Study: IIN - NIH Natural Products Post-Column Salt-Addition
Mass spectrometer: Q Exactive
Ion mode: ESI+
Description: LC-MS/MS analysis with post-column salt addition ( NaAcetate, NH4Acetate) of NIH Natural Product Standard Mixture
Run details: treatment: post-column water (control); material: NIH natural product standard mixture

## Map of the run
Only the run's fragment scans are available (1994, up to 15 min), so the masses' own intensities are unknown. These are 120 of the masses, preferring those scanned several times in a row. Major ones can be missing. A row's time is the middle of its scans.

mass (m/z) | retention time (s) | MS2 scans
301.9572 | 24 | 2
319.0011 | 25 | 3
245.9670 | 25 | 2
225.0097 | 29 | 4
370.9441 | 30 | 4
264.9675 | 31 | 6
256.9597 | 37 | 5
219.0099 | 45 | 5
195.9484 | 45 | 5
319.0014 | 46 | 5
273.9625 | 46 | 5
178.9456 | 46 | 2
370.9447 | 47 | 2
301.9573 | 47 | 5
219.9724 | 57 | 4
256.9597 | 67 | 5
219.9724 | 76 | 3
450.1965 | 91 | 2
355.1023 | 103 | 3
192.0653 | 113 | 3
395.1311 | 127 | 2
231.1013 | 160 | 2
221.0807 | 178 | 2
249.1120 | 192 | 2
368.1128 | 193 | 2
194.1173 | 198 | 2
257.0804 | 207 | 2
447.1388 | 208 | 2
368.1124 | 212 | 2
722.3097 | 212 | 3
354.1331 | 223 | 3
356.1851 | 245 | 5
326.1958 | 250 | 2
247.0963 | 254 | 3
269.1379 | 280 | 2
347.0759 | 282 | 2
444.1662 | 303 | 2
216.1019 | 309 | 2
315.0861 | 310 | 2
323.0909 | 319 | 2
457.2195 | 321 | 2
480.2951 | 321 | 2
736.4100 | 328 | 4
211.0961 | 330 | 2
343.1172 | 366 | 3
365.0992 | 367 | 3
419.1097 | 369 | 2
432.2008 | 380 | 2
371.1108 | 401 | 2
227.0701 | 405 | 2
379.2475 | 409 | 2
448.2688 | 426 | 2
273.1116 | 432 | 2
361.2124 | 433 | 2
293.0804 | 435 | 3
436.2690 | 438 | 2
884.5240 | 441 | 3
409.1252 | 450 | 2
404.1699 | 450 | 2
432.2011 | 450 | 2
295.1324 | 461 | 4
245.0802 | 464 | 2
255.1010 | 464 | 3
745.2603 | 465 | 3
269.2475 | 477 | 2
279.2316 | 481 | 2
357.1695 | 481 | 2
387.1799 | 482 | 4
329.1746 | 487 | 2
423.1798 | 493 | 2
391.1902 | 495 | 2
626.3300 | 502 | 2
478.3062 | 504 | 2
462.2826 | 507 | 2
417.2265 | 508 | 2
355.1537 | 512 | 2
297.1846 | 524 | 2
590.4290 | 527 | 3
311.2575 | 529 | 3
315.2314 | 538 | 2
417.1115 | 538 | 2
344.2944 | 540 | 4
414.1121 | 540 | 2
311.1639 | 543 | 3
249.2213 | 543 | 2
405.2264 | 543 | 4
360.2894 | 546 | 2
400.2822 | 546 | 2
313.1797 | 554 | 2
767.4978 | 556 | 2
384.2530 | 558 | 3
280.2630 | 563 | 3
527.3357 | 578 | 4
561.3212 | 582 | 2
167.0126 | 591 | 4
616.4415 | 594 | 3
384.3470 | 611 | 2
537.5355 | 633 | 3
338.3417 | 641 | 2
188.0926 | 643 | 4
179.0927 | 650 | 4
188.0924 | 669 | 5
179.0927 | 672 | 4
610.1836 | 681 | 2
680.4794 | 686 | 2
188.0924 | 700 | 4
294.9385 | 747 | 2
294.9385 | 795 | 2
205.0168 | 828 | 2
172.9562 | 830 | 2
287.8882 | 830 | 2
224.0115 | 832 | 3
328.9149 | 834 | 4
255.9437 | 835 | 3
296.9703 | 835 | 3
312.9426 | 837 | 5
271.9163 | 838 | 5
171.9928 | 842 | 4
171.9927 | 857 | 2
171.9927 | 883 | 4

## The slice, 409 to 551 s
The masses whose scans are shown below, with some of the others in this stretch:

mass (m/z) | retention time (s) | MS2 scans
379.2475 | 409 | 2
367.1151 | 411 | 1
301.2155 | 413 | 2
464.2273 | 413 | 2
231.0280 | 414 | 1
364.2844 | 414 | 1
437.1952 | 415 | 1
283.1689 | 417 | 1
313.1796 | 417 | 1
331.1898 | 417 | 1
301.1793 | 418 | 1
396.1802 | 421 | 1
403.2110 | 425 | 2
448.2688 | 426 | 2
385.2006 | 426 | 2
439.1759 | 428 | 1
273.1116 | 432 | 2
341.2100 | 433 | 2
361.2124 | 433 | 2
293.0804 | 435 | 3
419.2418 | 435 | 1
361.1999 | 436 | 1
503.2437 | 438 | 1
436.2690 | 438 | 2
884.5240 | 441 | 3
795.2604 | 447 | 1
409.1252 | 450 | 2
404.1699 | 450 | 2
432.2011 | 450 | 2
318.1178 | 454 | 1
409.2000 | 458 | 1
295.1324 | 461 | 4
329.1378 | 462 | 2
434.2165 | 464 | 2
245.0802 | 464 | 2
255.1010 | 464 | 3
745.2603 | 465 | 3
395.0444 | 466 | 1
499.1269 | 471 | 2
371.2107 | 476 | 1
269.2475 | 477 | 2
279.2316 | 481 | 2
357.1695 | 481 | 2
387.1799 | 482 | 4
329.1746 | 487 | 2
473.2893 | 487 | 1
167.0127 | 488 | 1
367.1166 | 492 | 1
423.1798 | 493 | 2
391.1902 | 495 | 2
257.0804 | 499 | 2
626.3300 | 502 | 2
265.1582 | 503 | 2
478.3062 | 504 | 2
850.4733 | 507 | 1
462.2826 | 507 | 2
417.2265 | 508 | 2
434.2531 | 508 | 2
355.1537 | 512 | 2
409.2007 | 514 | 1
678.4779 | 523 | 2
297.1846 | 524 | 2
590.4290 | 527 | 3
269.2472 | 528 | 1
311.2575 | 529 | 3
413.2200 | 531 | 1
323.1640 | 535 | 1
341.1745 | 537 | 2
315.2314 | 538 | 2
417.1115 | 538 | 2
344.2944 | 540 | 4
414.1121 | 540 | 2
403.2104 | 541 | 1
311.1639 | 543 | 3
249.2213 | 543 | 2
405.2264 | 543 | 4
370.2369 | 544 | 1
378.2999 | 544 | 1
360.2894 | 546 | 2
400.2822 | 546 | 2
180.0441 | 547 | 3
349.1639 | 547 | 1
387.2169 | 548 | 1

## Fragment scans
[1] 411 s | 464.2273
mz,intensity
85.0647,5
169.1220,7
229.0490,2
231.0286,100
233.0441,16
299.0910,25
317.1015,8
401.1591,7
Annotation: Ion C24H34NO8+, likely [M+NH4]+ of C24H30O8; structure open. Confidence 0.99. Class: Coumarins and derivatives.
Candidates for C24H30O8 [M+NH4]+, with the chance of each: CCOC(C)(C)C(COc1c2occc2c(OC)c2ccc(=O)oc12)OC(=O)CC(C)C (in silico): 0.22; other: 0.78
Peak formulas, by exact mass: m/z 85.0647 C5H9O+; m/z 169.1220 C10H17O2+; m/z 231.0286 C12H7O5+; m/z 233.0441 C12H9O5+; m/z 317.1015 C17H17O6+; m/z 401.1591 C22H25O7+

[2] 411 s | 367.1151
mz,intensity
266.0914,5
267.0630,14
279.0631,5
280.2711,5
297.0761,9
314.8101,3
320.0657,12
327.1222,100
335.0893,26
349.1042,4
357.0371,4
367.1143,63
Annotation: Ion C19H20NaO6+, likely [M+Na]+ of C19H20O6; structure open. Confidence 0.93.
Peak formulas, by exact mass: m/z 267.0630 C14H12NaO4+; m/z 279.0631 C15H12NaO4+ (loss of C4H8O2); m/z 297.0761 C17H13O5+; m/z 327.1222 C19H19O5+ (loss of HNaO); m/z 335.0893 C18H16NaO5+ (loss of CH4O); m/z 349.1042 C19H18NaO5+ (loss of H2O); m/z 367.1143 C19H20NaO6+ (precursor)

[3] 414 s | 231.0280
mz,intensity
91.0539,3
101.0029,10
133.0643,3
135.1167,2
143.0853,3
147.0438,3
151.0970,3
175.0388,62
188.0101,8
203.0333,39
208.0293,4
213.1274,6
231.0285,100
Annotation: The ion is C12H7O5+. Confidence 1.00.
Peak formulas, by exact mass: m/z 147.0438 C9H7O2+ (loss of C3O3); m/z 175.0388 C10H7O3+ (loss of C2O2); m/z 203.0333 C11H7O4+ (loss of CO); m/z 231.0285 C12H7O5+ (precursor)

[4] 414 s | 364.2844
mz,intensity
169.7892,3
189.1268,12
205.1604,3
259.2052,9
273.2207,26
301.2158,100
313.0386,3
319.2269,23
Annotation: Ion C22H38NO3+, likely [M+NH4]+ of C22H34O3; structure open. Confidence 0.85.
Peak formulas, by exact mass: m/z 189.1268 C13H17O+; m/z 259.2052 C18H27O+; m/z 273.2207 C19H29O+ (loss of C3H9NO2); m/z 301.2158 C20H29O2+; m/z 319.2269 C20H31O3+ (loss of C2H7N)

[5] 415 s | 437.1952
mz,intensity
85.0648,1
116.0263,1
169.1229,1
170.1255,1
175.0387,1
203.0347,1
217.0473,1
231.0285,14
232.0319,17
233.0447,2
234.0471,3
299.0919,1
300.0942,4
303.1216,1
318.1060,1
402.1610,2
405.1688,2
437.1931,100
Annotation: Mass differences fit CH4O to 405.1688. Small ions: 85.0648 C5H9O+.

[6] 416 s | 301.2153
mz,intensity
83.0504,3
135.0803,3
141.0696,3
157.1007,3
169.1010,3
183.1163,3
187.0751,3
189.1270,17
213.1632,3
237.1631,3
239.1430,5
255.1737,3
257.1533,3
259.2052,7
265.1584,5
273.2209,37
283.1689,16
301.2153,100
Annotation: The ion is C20H29O2+. Confidence 1.00.
Peak formulas, by exact mass: m/z 135.0803 C9H11O+; m/z 141.0696 C11H9+; m/z 157.1007 C12H13+; m/z 169.1010 C13H13+; m/z 183.1163 C14H15+; m/z 187.0751 C12H11O2+; m/z 189.1270 C13H17O+; m/z 213.1632 C16H21+ (loss of C4H8O2); m/z 237.1631 C18H21+; m/z 239.1430 C17H19O+; m/z 255.1737 C18H23O+ (loss of C2H6O); m/z 257.1533 C17H21O2+ (loss of C3H8); m/z 259.2052 C18H27O+ (loss of C2H2O); m/z 273.2209 C19H29O+ (loss of CO); m/z 301.2153 C20H29O2+ (precursor)

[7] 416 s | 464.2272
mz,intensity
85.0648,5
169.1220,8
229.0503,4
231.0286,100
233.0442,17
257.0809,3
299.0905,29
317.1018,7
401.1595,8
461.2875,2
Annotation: Ion C24H34NO8+, likely [M+NH4]+ of C24H30O8; structure open. Confidence 0.99. Class: Coumarins and derivatives.
Candidates for C24H30O8 [M+NH4]+, with the chance of each: CCOC(C)(C)C(COc1c2occc2c(OC)c2ccc(=O)oc12)OC(=O)CC(C)C (in silico): 0.22; other: 0.78
Peak formulas, by exact mass: m/z 85.0648 C5H9O+; m/z 169.1220 C10H17O2+; m/z 231.0286 C12H7O5+; m/z 233.0442 C12H9O5+; m/z 317.1018 C17H17O6+; m/z 401.1595 C22H25O7+

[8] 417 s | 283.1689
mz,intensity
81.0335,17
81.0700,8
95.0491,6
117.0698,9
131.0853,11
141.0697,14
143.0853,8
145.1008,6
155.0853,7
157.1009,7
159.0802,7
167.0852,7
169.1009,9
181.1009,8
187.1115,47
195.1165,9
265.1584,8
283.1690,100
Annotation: The ion is C19H23O2+. Confidence 0.99.
Peak formulas, by exact mass: m/z 81.0335 C5H5O+; m/z 81.0700 C6H9+; m/z 95.0491 C6H7O+; m/z 117.0698 C9H9+; m/z 131.0853 C10H11+; m/z 141.0697 C11H9+; m/z 143.0853 C11H11+; m/z 145.1008 C11H13+; m/z 155.0853 C12H11+; m/z 157.1009 C12H13+; m/z 159.0802 C11H11O+; m/z 167.0852 C13H11+; m/z 169.1009 C13H13+; m/z 181.1009 C14H13+; m/z 187.1115 C13H15O+ (loss of C6H8O); m/z 195.1165 C15H15+ (loss of C4H8O2); m/z 265.1584 C19H21O+ (loss of H2O); m/z 283.1690 C19H23O2+ (precursor)

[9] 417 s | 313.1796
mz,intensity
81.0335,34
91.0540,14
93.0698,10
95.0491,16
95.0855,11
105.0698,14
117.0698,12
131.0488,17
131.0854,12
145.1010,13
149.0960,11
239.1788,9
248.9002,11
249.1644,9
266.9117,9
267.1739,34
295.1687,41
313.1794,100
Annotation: Level 3: related to the [M+H-H2O]+ ion of 5-[2-(furan-3-yl)ethyl]-8a-(hydroxymethyl)-5,6-dimethyl-3,4,4a,6,7,8-hexahydronaphthalene-1-carboxylic acid, CC1CCC2(CO)C(C(=O)O)=CCCC2C1(C)CCc1ccoc1, with -H2 (-2.0157 Da). Ion formula C20H25O3+. The formula is firmer than the structure.
Peak formulas, by exact mass: m/z 81.0335 C5H5O+; m/z 91.0540 C7H7+; m/z 93.0698 C7H9+; m/z 95.0491 C6H7O+; m/z 95.0855 C7H11+; m/z 105.0698 C8H9+; m/z 117.0698 C9H9+; m/z 131.0854 C10H11+; m/z 145.1010 C11H13+; m/z 149.0960 C10H13O+; m/z 239.1788 C18H23+ (loss of C2H2O3); m/z 267.1739 C19H23O+ (loss of CH2O2); m/z 295.1687 C20H23O2+ (loss of H2O); m/z 313.1794 C20H25O3+ (precursor)

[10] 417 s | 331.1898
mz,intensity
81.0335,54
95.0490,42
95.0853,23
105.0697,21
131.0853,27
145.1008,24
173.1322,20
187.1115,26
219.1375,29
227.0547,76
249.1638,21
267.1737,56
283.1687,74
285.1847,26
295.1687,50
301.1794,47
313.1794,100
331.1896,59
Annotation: The ion is C20H27O4+. Confidence 1.00.
Candidates for C20H26O4 [M+H]+, with the chance of each: Dehydrohautriwaic acid, CC1CCC2(CO)C(C(=O)O)=CC=CC2C1(C)CCc1ccoc1: 0.06; CC1(CCc2ccoc2)C(CO)CCC23COC(=O)C2=CCCC31: 0.05; other: 0.89
Peak formulas, by exact mass: m/z 81.0335 C5H5O+; m/z 95.0490 C6H7O+; m/z 95.0853 C7H11+; m/z 105.0697 C8H9+; m/z 131.0853 C10H11+; m/z 145.1008 C11H13+; m/z 173.1322 C13H17+; m/z 187.1115 C13H15O+; m/z 219.1375 C14H19O2+; m/z 249.1638 C19H21+; m/z 267.1737 C19H23O+ (loss of CH2O2 + H2O); m/z 283.1687 C19H23O2+ (loss of CH4O2); m/z 285.1847 C19H25O2+ (loss of CH2O2); m/z 295.1687 C20H23O2+ (loss of 2 H2O); m/z 301.1794 C19H25O3+ (loss of CH2O); m/z 313.1794 C20H25O3+ (loss of H2O); m/z 331.1896 C20H27O4+ (precursor)

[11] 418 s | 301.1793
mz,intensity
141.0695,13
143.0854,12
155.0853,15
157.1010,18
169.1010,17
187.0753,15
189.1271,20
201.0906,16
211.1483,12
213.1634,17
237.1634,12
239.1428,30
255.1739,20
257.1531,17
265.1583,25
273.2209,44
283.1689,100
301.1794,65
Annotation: The ion is C19H25O3+. Confidence 1.00.
Peak formulas, by exact mass: m/z 141.0695 C11H9+; m/z 143.0854 C11H11+; m/z 155.0853 C12H11+; m/z 157.1010 C12H13+; m/z 169.1010 C13H13+; m/z 187.0753 C12H11O2+; m/z 189.1271 C13H17O+; m/z 201.0906 C13H13O2+; m/z 211.1483 C16H19+ (loss of C3H6O3); m/z 213.1634 C16H21+ (loss of C3H4O3); m/z 237.1634 C18H21+ (loss of CH2O2 + H2O); m/z 239.1428 C17H19O+ (loss of C2H6O2); m/z 255.1739 C18H23O+ (loss of CH2O2); m/z 257.1531 C17H21O2+ (loss of C2H4O); m/z 265.1583 C19H21O+ (loss of 2 H2O); m/z 283.1689 C19H23O2+ (loss of H2O); m/z 301.1794 C19H25O3+ (precursor)

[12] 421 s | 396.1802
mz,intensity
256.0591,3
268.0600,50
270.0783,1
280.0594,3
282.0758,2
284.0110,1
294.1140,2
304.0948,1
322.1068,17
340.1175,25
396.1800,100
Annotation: Ion C23H26NO5+, likely [M+H]+ of C23H25NO5; structure open. Confidence 0.87. Class: Quinolines and derivatives.
Peak formulas, by exact mass: m/z 256.0591 C14H10NO4+; m/z 268.0600 C15H10NO4+; m/z 280.0594 C16H10NO4+; m/z 282.0758 C16H12NO4+; m/z 322.1068 C19H16NO4+ (loss of C4H10O); m/z 340.1175 C19H18NO5+ (loss of C4H8); m/z 396.1800 C23H26NO5+ (precursor)

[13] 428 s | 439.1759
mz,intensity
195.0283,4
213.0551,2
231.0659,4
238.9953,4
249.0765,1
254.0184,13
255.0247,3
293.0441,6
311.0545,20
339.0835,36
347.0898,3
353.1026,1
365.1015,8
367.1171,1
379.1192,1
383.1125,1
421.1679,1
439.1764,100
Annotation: Ion C25H27O7+, likely [M+H]+ of C25H26O7; structure open.

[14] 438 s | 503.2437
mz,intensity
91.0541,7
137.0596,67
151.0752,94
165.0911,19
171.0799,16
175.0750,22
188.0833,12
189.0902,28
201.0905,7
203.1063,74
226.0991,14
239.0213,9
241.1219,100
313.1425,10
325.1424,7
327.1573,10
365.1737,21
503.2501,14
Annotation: Tentative composition C31H35O6+. Confidence 0.59.
Peak formulas, by exact mass: m/z 91.0541 C7H7+; m/z 137.0596 C8H9O2+; m/z 151.0752 C9H11O2+; m/z 165.0911 C10H13O2+; m/z 171.0799 C12H11O+; m/z 175.0750 C11H11O2+; m/z 188.0833 C12H12O2+•; m/z 189.0902 C12H13O2+; m/z 201.0905 C13H13O2+; m/z 203.1063 C13H15O2+; m/z 226.0991 C15H14O2+•; m/z 241.1219 C16H17O2+; m/z 313.1425 C19H21O4+; m/z 325.1424 C20H21O4+; m/z 365.1737 C23H25O4+

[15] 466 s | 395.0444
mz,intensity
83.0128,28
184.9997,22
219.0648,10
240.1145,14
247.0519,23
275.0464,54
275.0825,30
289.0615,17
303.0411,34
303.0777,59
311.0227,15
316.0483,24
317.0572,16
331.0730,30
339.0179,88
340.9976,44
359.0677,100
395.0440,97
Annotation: Likely Ustin II, CC=C(C)c1c(Cl)c(O)c(C)c2c1Oc1cc(O)c(Cl)c(C)c1C(=O)O2 or a close isomer (C19H16Cl2O5, [M+H]+). Confidence 0.76. Class: Depsides and depsidones.
Candidates for C19H16Cl2O5 [M+H]+, with the chance of each: Ustin II, CC=C(C)c1c(Cl)c(O)c(C)c2c1Oc1cc(O)c(Cl)c(C)c1C(=O)O2: 0.23; 4,7-dichlorounguinol, CC=C(C)c1c(Cl)c(O)c(C)c2c1Oc1c(Cl)c(O)cc(C)c1C(=O)O2: 0.09; other: 0.68
Peak formulas, by exact mass: m/z 83.0128 C4H3O2+; m/z 184.9997 C8H6ClO3+; m/z 219.0648 C12H11O4+; m/z 240.1145 C16H16O2+•; m/z 247.0519 C14H12ClO2+; m/z 275.0464 C15H12ClO3+; m/z 275.0825 C16H16ClO2+; m/z 289.0615 C16H14ClO3+; m/z 303.0411 C16H12ClO4+ (loss of C3H5ClO); m/z 303.0777 C17H16ClO3+ (loss of C2HClO2); m/z 311.0227 C15H13Cl2O3+ (loss of C4H4O2); m/z 316.0483 C17H13ClO4+•; m/z 317.0572 C17H14ClO4+ (loss of C2H3ClO); m/z 331.0730 C18H16ClO4+ (loss of CHClO); m/z 339.0179 C16H13Cl2O4+ (loss of C3H4O); m/z 340.9976 C15H11Cl2O5+ (loss of C4H6); m/z 359.0677 C19H16ClO5+ (loss of HCl); m/z 395.0440 C19H17Cl2O5+ (precursor)

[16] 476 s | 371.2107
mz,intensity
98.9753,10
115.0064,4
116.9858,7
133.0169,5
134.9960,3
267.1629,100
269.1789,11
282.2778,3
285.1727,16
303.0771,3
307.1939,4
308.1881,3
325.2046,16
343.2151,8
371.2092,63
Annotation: Mass differences fit CH2O2 to 325.2046. Tentative formulas, best first: C17H31N4O3S+ 0.33.

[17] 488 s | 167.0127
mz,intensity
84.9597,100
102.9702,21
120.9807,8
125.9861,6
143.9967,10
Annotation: Reads as inorganic or metal-containing ion. Confidence 0.80.

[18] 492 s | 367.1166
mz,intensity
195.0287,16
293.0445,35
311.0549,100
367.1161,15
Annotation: Tentative composition C21H19O6+. Confidence 0.86. Class: Isoflavonoids. May be an in-source fragment.
Peak formulas, by exact mass: m/z 195.0287 C9H7O5+; m/z 293.0445 C17H9O5+ (loss of C4H10O); m/z 311.0549 C17H11O6+ (loss of C4H8); m/z 367.1161 C21H19O6+ (precursor)

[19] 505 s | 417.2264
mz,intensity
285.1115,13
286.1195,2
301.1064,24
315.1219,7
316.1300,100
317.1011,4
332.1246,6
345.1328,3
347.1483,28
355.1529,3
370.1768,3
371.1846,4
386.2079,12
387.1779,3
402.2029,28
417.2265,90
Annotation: Neutral formula C24H32O6 ([M+H]+); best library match schisandrin A, SMILES c1(OC)c(OC)c(OC)cc2c1-c1c(cc(OC)c(OC)c1OC)CC(C)C(C)C2. No standard was run, so an isomer is possible. Belongs to Phenylpropanoids and polyketides / Tannins.
Peak formulas, by exact mass: m/z 285.1115 C17H17O4+; m/z 301.1064 C17H17O5+; m/z 315.1219 C18H19O5+; m/z 316.1300 C18H20O5+•; m/z 317.1011 C17H17O6+; m/z 345.1328 C19H21O6+ (loss of C5H12); m/z 347.1483 C19H23O6+ (loss of C5H10); m/z 355.1529 C21H23O5+; m/z 371.1846 C22H27O5+ (loss of C2H6O); m/z 386.2079 C23H30O5+•; m/z 402.2029 C23H30O6+•; m/z 417.2265 C24H33O6+ (precursor)

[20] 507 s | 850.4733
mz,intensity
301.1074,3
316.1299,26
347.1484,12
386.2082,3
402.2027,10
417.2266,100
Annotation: Appears at about the same time as scan 19, and together they fit one molecule, C24H32O6, as [M+H]+ there and [2M+NH4]+ here. Likely schisandrin A, COc1cc2c(c(OC)c1OC)-c1c(cc(OC)c(OC)c1OC)CC(C)C(C)C2 (C24H32O6, [2M+NH4]+). This ion alone may not settle the call. Confidence 0.83.
Peak formulas, by exact mass: m/z 316.1299 C18H20O5+•; m/z 347.1484 C19H23O6+; m/z 402.2027 C23H30O6+•; m/z 417.2266 C24H33O6+

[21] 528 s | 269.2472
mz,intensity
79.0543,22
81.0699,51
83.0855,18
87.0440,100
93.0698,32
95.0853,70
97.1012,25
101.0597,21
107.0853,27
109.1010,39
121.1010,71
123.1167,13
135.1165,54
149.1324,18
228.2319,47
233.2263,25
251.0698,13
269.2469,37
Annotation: The ion is C17H33O2+. This scan alone may not settle the call. Confidence 0.98.
Peak formulas, by exact mass: m/z 79.0543 C6H7+; m/z 81.0699 C6H9+; m/z 83.0855 C6H11+; m/z 87.0440 C4H7O2+; m/z 93.0698 C7H9+; m/z 95.0853 C7H11+; m/z 97.1012 C7H13+; m/z 101.0597 C5H9O2+; m/z 107.0853 C8H11+; m/z 109.1010 C8H13+; m/z 121.1010 C9H13+; m/z 123.1167 C9H15+; m/z 135.1165 C10H15+; m/z 233.2263 C17H29+ (loss of 2 H2O); m/z 269.2469 C17H33O2+ (precursor)

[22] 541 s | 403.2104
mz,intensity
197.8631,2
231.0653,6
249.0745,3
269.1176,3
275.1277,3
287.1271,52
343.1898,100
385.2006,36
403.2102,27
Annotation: Tentatively CCCCC(CC(=O)O)c1c2c(c(O)c3c1OC(C)C(C)C3=O)C=CC(C)(C)O2 or a related isomer (C23H30O6, [M+H]+). Confidence 0.52. Class: Benzopyrans.
Candidates for C23H30O6 [M+H]+, with the chance of each: CCCCC(CC(=O)O)c1c2c(c(O)c3c1OC(C)C(C)C3=O)C=CC(C)(C)O2: 0.38; CCCCC(CC(=O)O)c1c(O)c2c(c3c1OC(C)(C)C=C3)OC(C)C(C)C2=O: 0.12; other: 0.50
Peak formulas, by exact mass: m/z 231.0653 C13H11O4+; m/z 287.1271 C17H19O4+; m/z 343.1898 C21H27O4+ (loss of C2H4O2); m/z 385.2006 C23H29O5+ (loss of H2O); m/z 403.2102 C23H31O6+ (precursor)

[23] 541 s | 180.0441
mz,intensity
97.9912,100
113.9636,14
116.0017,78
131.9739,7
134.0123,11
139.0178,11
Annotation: Reads as calcium adduct ion (CaC6H10N3O+). Confidence 0.79.

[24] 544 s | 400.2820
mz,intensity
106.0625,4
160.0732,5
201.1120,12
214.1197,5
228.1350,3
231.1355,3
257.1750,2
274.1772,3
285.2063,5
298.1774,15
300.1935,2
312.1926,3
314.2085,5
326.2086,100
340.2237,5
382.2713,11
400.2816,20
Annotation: Tentatively the lipid FA 18:3;O2 amide of piperidine (C23H39NO3, [M+Na]+). This ion alone may not settle the call. Confidence 0.54.
Peak formulas, by exact mass: m/z 106.0625 C5H9NNa+; m/z 160.0732 C8H11NNaO+; m/z 201.1120 C11H16NNaO+•; m/z 214.1197 C12H17NNaO+; m/z 298.1774 C17H25NNaO2+; m/z 314.2085 C18H29NNaO2+ (loss of C5H10O); m/z 326.2086 C19H29NNaO2+ (loss of C4H10O); m/z 340.2237 C20H31NNaO2+ (loss of C3H8O); m/z 382.2713 C23H37NNaO2+ (loss of H2O); m/z 400.2816 C23H39NNaO3+ (precursor)

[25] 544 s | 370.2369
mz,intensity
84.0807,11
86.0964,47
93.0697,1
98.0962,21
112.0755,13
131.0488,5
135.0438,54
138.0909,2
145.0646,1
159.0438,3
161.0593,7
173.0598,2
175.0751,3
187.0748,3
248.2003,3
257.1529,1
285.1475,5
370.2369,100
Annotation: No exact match. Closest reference: piperettine, O=C(CCCCC=Cc1ccc2c(c1)OCO2)N1CCCCC1 ([M+H]+ 316.1907), shifted by +54.0470 (+C4H6). Formula C23H31NO3, [M+H]+. The scaffold is a hypothesis.
Peak formulas, by exact mass: m/z 84.0807 C5H10N+; m/z 86.0964 C5H12N+; m/z 98.0962 C6H12N+; m/z 112.0755 C6H10NO+; m/z 135.0438 C8H7O2+; m/z 145.0646 C10H9O+; m/z 187.0748 C12H11O2+; m/z 248.2003 C16H26NO+; m/z 257.1529 C17H21O2+; m/z 285.1475 C18H21O3+ (loss of C5H11N); m/z 370.2369 C23H32NO3+ (precursor)

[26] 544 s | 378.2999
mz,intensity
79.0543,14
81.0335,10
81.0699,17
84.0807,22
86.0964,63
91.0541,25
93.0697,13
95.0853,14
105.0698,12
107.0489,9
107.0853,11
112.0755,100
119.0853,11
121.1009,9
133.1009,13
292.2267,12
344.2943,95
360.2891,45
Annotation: Elutes with scan 24, and together they fit one molecule, C23H39NO3, as [M+Na]+ there and [M+H]+ here. The ion is then C23H40NO3+.
Peak formulas, by exact mass: m/z 79.0543 C6H7+; m/z 81.0335 C5H5O+; m/z 81.0699 C6H9+; m/z 84.0807 C5H10N+; m/z 86.0964 C5H12N+; m/z 91.0541 C7H7+; m/z 93.0697 C7H9+; m/z 95.0853 C7H11+; m/z 105.0698 C8H9+; m/z 107.0489 C7H7O+; m/z 107.0853 C8H11+; m/z 112.0755 C6H10NO+; m/z 119.0853 C9H11+; m/z 121.1009 C9H13+; m/z 133.1009 C10H13+; m/z 292.2267 C18H30NO2+ (loss of C5H10O); m/z 360.2891 C23H38NO2+ (loss of H2O)

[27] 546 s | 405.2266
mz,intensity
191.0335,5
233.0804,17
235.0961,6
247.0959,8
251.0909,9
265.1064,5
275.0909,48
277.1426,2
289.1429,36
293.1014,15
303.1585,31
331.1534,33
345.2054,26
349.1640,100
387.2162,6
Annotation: 3-[5-hydroxy-7-methoxy-2,3-dimethyl-6-(3-methylbut-2-enyl)-4-oxo-2,3-dihydrochromen-8-yl]hexanoic acid, C23H32O6, [M+H]+, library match (level 2). SMILES C1(=O)c2c(O)c(CC=C(C)C)c(OC)c(C(CCC)CC(=O)O)c2OC(C)C1C. Belongs to Organoheterocyclic compounds > Benzopyrans.
Peak formulas, by exact mass: m/z 191.0335 C10H7O4+; m/z 233.0804 C13H13O4+; m/z 235.0961 C13H15O4+; m/z 247.0959 C14H15O4+; m/z 251.0909 C13H15O5+; m/z 265.1064 C14H17O5+; m/z 275.0909 C15H15O5+; m/z 277.1426 C16H21O4+; m/z 289.1429 C17H21O4+ from *c1c(OC)c(CC=C(C)C)c(O)c2c1OC(C)C(C)C2=O; m/z 293.1014 C15H17O6+; m/z 303.1585 C18H23O4+; m/z 331.1534 C19H23O5+ (loss of C4H10O); m/z 345.2054 C21H29O4+ from *C(CCC)c1c(OC)c(CC=C(C)C)c(O)c2c1OC(C)C(C)C2=O; m/z 349.1640 C19H25O6+ from *Cc1c(O)c2c(c(C(CCC)CC(=O)O)c1OC)OC(C)C(C)C2=O; m/z 387.2162 C23H31O5+ (loss of H2O)

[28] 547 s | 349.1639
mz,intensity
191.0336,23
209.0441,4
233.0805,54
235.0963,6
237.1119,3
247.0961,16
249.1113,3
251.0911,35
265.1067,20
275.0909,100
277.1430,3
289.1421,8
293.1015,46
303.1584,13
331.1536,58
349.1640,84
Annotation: The ion is C19H25O6+. Confidence 1.00.
Peak formulas, by exact mass: m/z 191.0336 C10H7O4+; m/z 233.0805 C13H13O4+; m/z 235.0963 C13H15O4+; m/z 247.0961 C14H15O4+; m/z 251.0911 C13H15O5+ (loss of C6H10O); m/z 265.1067 C14H17O5+ (loss of C5H8O); m/z 275.0909 C15H15O5+ (loss of C4H10O); m/z 289.1421 C17H21O4+ (loss of C2H4O2); m/z 293.1015 C15H17O6+ (loss of C4H8); m/z 303.1584 C18H23O4+ (loss of CH2O2); m/z 331.1536 C19H23O5+ (loss of H2O); m/z 349.1640 C19H25O6+ (precursor)

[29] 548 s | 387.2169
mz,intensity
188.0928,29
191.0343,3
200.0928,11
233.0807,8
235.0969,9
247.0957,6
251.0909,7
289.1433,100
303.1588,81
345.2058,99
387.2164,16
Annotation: Elutes with scan 27, and together they fit one molecule, C23H32O6, as [M+H]+ there and [M+H-H2O]+ here. So this ion is probably C23H31O5+.
Peak formulas, by exact mass: m/z 233.0807 C13H13O4+; m/z 235.0969 C13H15O4+; m/z 247.0957 C14H15O4+; m/z 251.0909 C13H15O5+; m/z 289.1433 C17H21O4+ (loss of C6H10O); m/z 303.1588 C18H23O4+ (loss of C5H8O); m/z 345.2058 C21H29O4+ (loss of C2H2O); m/z 387.2164 C23H31O5+ (precursor)

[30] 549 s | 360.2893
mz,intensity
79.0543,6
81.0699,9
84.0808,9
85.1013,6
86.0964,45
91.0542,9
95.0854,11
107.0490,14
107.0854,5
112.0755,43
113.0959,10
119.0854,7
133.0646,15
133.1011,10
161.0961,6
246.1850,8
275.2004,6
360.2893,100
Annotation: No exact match. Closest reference: FA 20:3;O2 amide of piperidine ([M+H-H2O]+ 388.3210), shifted by -28.0313 (-C2H4). That gives C23H38NO2+. The link is tentative.
Peak formulas, by exact mass: m/z 79.0543 C6H7+; m/z 81.0699 C6H9+; m/z 84.0808 C5H10N+; m/z 86.0964 C5H12N+; m/z 91.0542 C7H7+; m/z 95.0854 C7H11+; m/z 107.0490 C7H7O+; m/z 107.0854 C8H11+; m/z 112.0755 C6H10NO+; m/z 113.0959 C7H13O+; m/z 119.0854 C9H11+; m/z 133.0646 C9H9O+; m/z 133.1011 C10H13+; m/z 275.2004 C18H27O2+ (loss of C5H11N); m/z 360.2893 C23H38NO2+ (precursor)

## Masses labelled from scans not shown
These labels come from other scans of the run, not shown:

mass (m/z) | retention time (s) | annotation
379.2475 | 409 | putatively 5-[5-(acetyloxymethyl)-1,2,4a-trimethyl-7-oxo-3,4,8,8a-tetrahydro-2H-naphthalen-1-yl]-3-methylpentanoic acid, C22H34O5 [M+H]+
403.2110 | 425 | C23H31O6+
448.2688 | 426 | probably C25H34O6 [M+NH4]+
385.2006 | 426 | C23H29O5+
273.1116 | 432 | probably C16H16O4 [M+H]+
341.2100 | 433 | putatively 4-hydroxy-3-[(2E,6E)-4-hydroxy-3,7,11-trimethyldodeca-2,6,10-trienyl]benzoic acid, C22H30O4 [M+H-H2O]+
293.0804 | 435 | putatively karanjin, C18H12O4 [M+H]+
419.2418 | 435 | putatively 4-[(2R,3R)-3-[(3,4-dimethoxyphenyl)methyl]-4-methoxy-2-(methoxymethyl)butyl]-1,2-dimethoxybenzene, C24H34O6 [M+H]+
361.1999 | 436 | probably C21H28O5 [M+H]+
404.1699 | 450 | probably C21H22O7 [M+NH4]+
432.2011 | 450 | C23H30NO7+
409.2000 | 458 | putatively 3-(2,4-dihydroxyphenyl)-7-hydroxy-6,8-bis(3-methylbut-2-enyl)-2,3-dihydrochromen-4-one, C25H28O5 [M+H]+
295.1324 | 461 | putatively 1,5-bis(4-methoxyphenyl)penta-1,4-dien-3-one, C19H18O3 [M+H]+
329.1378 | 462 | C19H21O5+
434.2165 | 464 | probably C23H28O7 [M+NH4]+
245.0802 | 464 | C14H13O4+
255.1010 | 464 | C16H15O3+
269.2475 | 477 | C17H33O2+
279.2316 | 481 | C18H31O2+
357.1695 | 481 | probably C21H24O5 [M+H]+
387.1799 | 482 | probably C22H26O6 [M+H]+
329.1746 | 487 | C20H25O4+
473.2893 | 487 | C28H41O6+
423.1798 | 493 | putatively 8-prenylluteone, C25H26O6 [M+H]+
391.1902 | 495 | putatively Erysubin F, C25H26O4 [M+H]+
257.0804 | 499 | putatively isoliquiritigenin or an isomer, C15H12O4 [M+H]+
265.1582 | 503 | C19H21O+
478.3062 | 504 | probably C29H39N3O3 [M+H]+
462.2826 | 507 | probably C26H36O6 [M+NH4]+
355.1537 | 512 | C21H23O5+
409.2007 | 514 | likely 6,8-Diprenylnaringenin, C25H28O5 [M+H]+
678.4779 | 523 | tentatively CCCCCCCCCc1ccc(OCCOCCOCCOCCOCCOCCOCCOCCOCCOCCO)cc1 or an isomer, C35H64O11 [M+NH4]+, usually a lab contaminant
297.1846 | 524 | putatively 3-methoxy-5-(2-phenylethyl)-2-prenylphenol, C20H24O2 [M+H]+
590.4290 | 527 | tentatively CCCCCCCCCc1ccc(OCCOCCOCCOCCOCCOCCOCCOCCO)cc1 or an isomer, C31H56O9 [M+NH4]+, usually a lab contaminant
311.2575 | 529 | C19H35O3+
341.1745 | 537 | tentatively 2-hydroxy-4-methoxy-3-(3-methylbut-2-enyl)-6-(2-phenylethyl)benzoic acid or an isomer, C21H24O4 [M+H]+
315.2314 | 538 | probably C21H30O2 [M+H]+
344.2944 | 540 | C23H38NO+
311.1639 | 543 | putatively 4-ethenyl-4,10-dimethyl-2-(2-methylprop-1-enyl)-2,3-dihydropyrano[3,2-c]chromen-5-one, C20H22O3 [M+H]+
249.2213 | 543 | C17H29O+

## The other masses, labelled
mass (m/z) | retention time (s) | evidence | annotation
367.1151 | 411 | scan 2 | probably C19H20O6 [M+Na]+
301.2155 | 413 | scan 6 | C20H29O2+
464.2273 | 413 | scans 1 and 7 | probably C24H30O8 [M+NH4]+
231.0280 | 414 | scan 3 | C12H7O5+
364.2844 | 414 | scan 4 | probably C22H34O3 [M+NH4]+
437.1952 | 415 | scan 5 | not assigned
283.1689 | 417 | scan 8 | C19H23O2+
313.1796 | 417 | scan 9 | C20H25O3+
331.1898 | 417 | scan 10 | C20H27O4+
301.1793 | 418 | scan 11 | C19H25O3+
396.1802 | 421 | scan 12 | probably C23H25NO5 [M+H]+
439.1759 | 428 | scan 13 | probably C25H26O7 [M+H]+
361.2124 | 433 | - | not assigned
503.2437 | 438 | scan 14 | tentatively C31H35O6+
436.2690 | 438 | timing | probably [M+NH4]+ of the molecule that gives 419.2418 (C24H34O6)
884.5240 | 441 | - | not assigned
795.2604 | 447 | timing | probably [2M+Na]+ of the molecule that gives 404.1699 (C21H22O7)
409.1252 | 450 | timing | probably [M+Na]+ of the molecule that gives 404.1699 (C21H22O7)
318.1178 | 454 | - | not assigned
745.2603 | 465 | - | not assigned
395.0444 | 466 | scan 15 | likely Ustin II or an isomer, C19H16Cl2O5 [M+H]+
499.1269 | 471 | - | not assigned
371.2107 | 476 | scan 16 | not assigned
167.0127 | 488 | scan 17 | probably an inorganic or metal-containing ion
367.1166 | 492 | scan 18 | tentatively C21H19O6+
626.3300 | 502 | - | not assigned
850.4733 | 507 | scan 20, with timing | probably [2M+NH4]+ of the molecule that gives 417.2265 (putatively schisandrin A)
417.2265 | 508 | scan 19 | putatively schisandrin A, C24H32O6 [M+H]+
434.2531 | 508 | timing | probably [M+NH4]+ of the molecule that gives 417.2265 (putatively schisandrin A)
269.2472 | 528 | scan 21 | probably C17H33O2+
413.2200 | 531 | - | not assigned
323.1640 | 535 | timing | probably [M+H-H2O]+ of the molecule that gives 341.1745 (C21H24O4)
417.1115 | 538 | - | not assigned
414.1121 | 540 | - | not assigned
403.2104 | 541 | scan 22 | tentatively CCCCC(CC(=O)O)c1c2c(c(O)c3c1OC(C)C(C)C3=O)C=CC(C)(C)O2 or an isomer, C23H30O6 [M+H]+
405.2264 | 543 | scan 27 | putatively 3-[5-hydroxy-7-methoxy-2,3-dimethyl-6-(3-methylbut-2-enyl)-4-oxo-2,3-dihydrochromen-8-yl]hexanoic acid, C23H32O6 [M+H]+
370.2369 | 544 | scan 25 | probably C23H31NO3 [M+H]+
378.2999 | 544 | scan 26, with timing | probably [M+H]+ of the molecule that gives 400.2822 (tentatively FA 18:3;O2 amide of piperidine)
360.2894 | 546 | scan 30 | C23H38NO2+
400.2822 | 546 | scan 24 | tentatively FA 18:3;O2 amide of piperidine, C23H39NO3 [M+Na]+
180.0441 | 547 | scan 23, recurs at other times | probably a calcium adduct ion (perhaps background, or a peak's tail)
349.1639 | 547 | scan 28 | C19H25O6+
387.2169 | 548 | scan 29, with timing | probably [M+H-H2O]+ of the molecule that gives 405.2264 (C23H32O6)

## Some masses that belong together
- At 435 s, 2 masses probably come from one molecule, putatively 4-[(2R,3R)-3-[(3,4-dimethoxyphenyl)methyl]-4-methoxy-2-(methoxymethyl)butyl]-1,2-dimethoxybenzene (C24H34O6): 419.2418 [M+H]+ and 436.2690 [M+NH4]+.
- At 450 s, 3 masses probably come from one molecule, C21H22O7: 404.1699 [M+NH4]+, 409.1252 [M+Na]+ and 795.2604 [2M+Na]+.
- At 508 s, 3 masses probably come from one molecule, putatively schisandrin A (C24H32O6): 417.2265 [M+H]+, 434.2531 [M+NH4]+ and 850.4733 [2M+NH4]+.
- At 537 s, 2 masses probably come from one molecule, tentatively 2-hydroxy-4-methoxy-3-(3-methylbut-2-enyl)-6-(2-phenylethyl)benzoic acid or an isomer (C21H24O4): 341.1745 [M+H]+ and 323.1640 [M+H-H2O]+.
- At 543 s, 2 masses probably come from one molecule, putatively 3-[5-hydroxy-7-methoxy-2,3-dimethyl-6-(3-methylbut-2-enyl)-4-oxo-2,3-dihydrochromen-8-yl]hexanoic acid (C23H32O6): 405.2264 [M+H]+ and 387.2169 [M+H-H2O]+.
- At 546 s, 2 masses probably come from one molecule, tentatively FA 18:3;O2 amide of piperidine (C23H39NO3): 400.2822 [M+Na]+ and 378.2999 [M+H]+.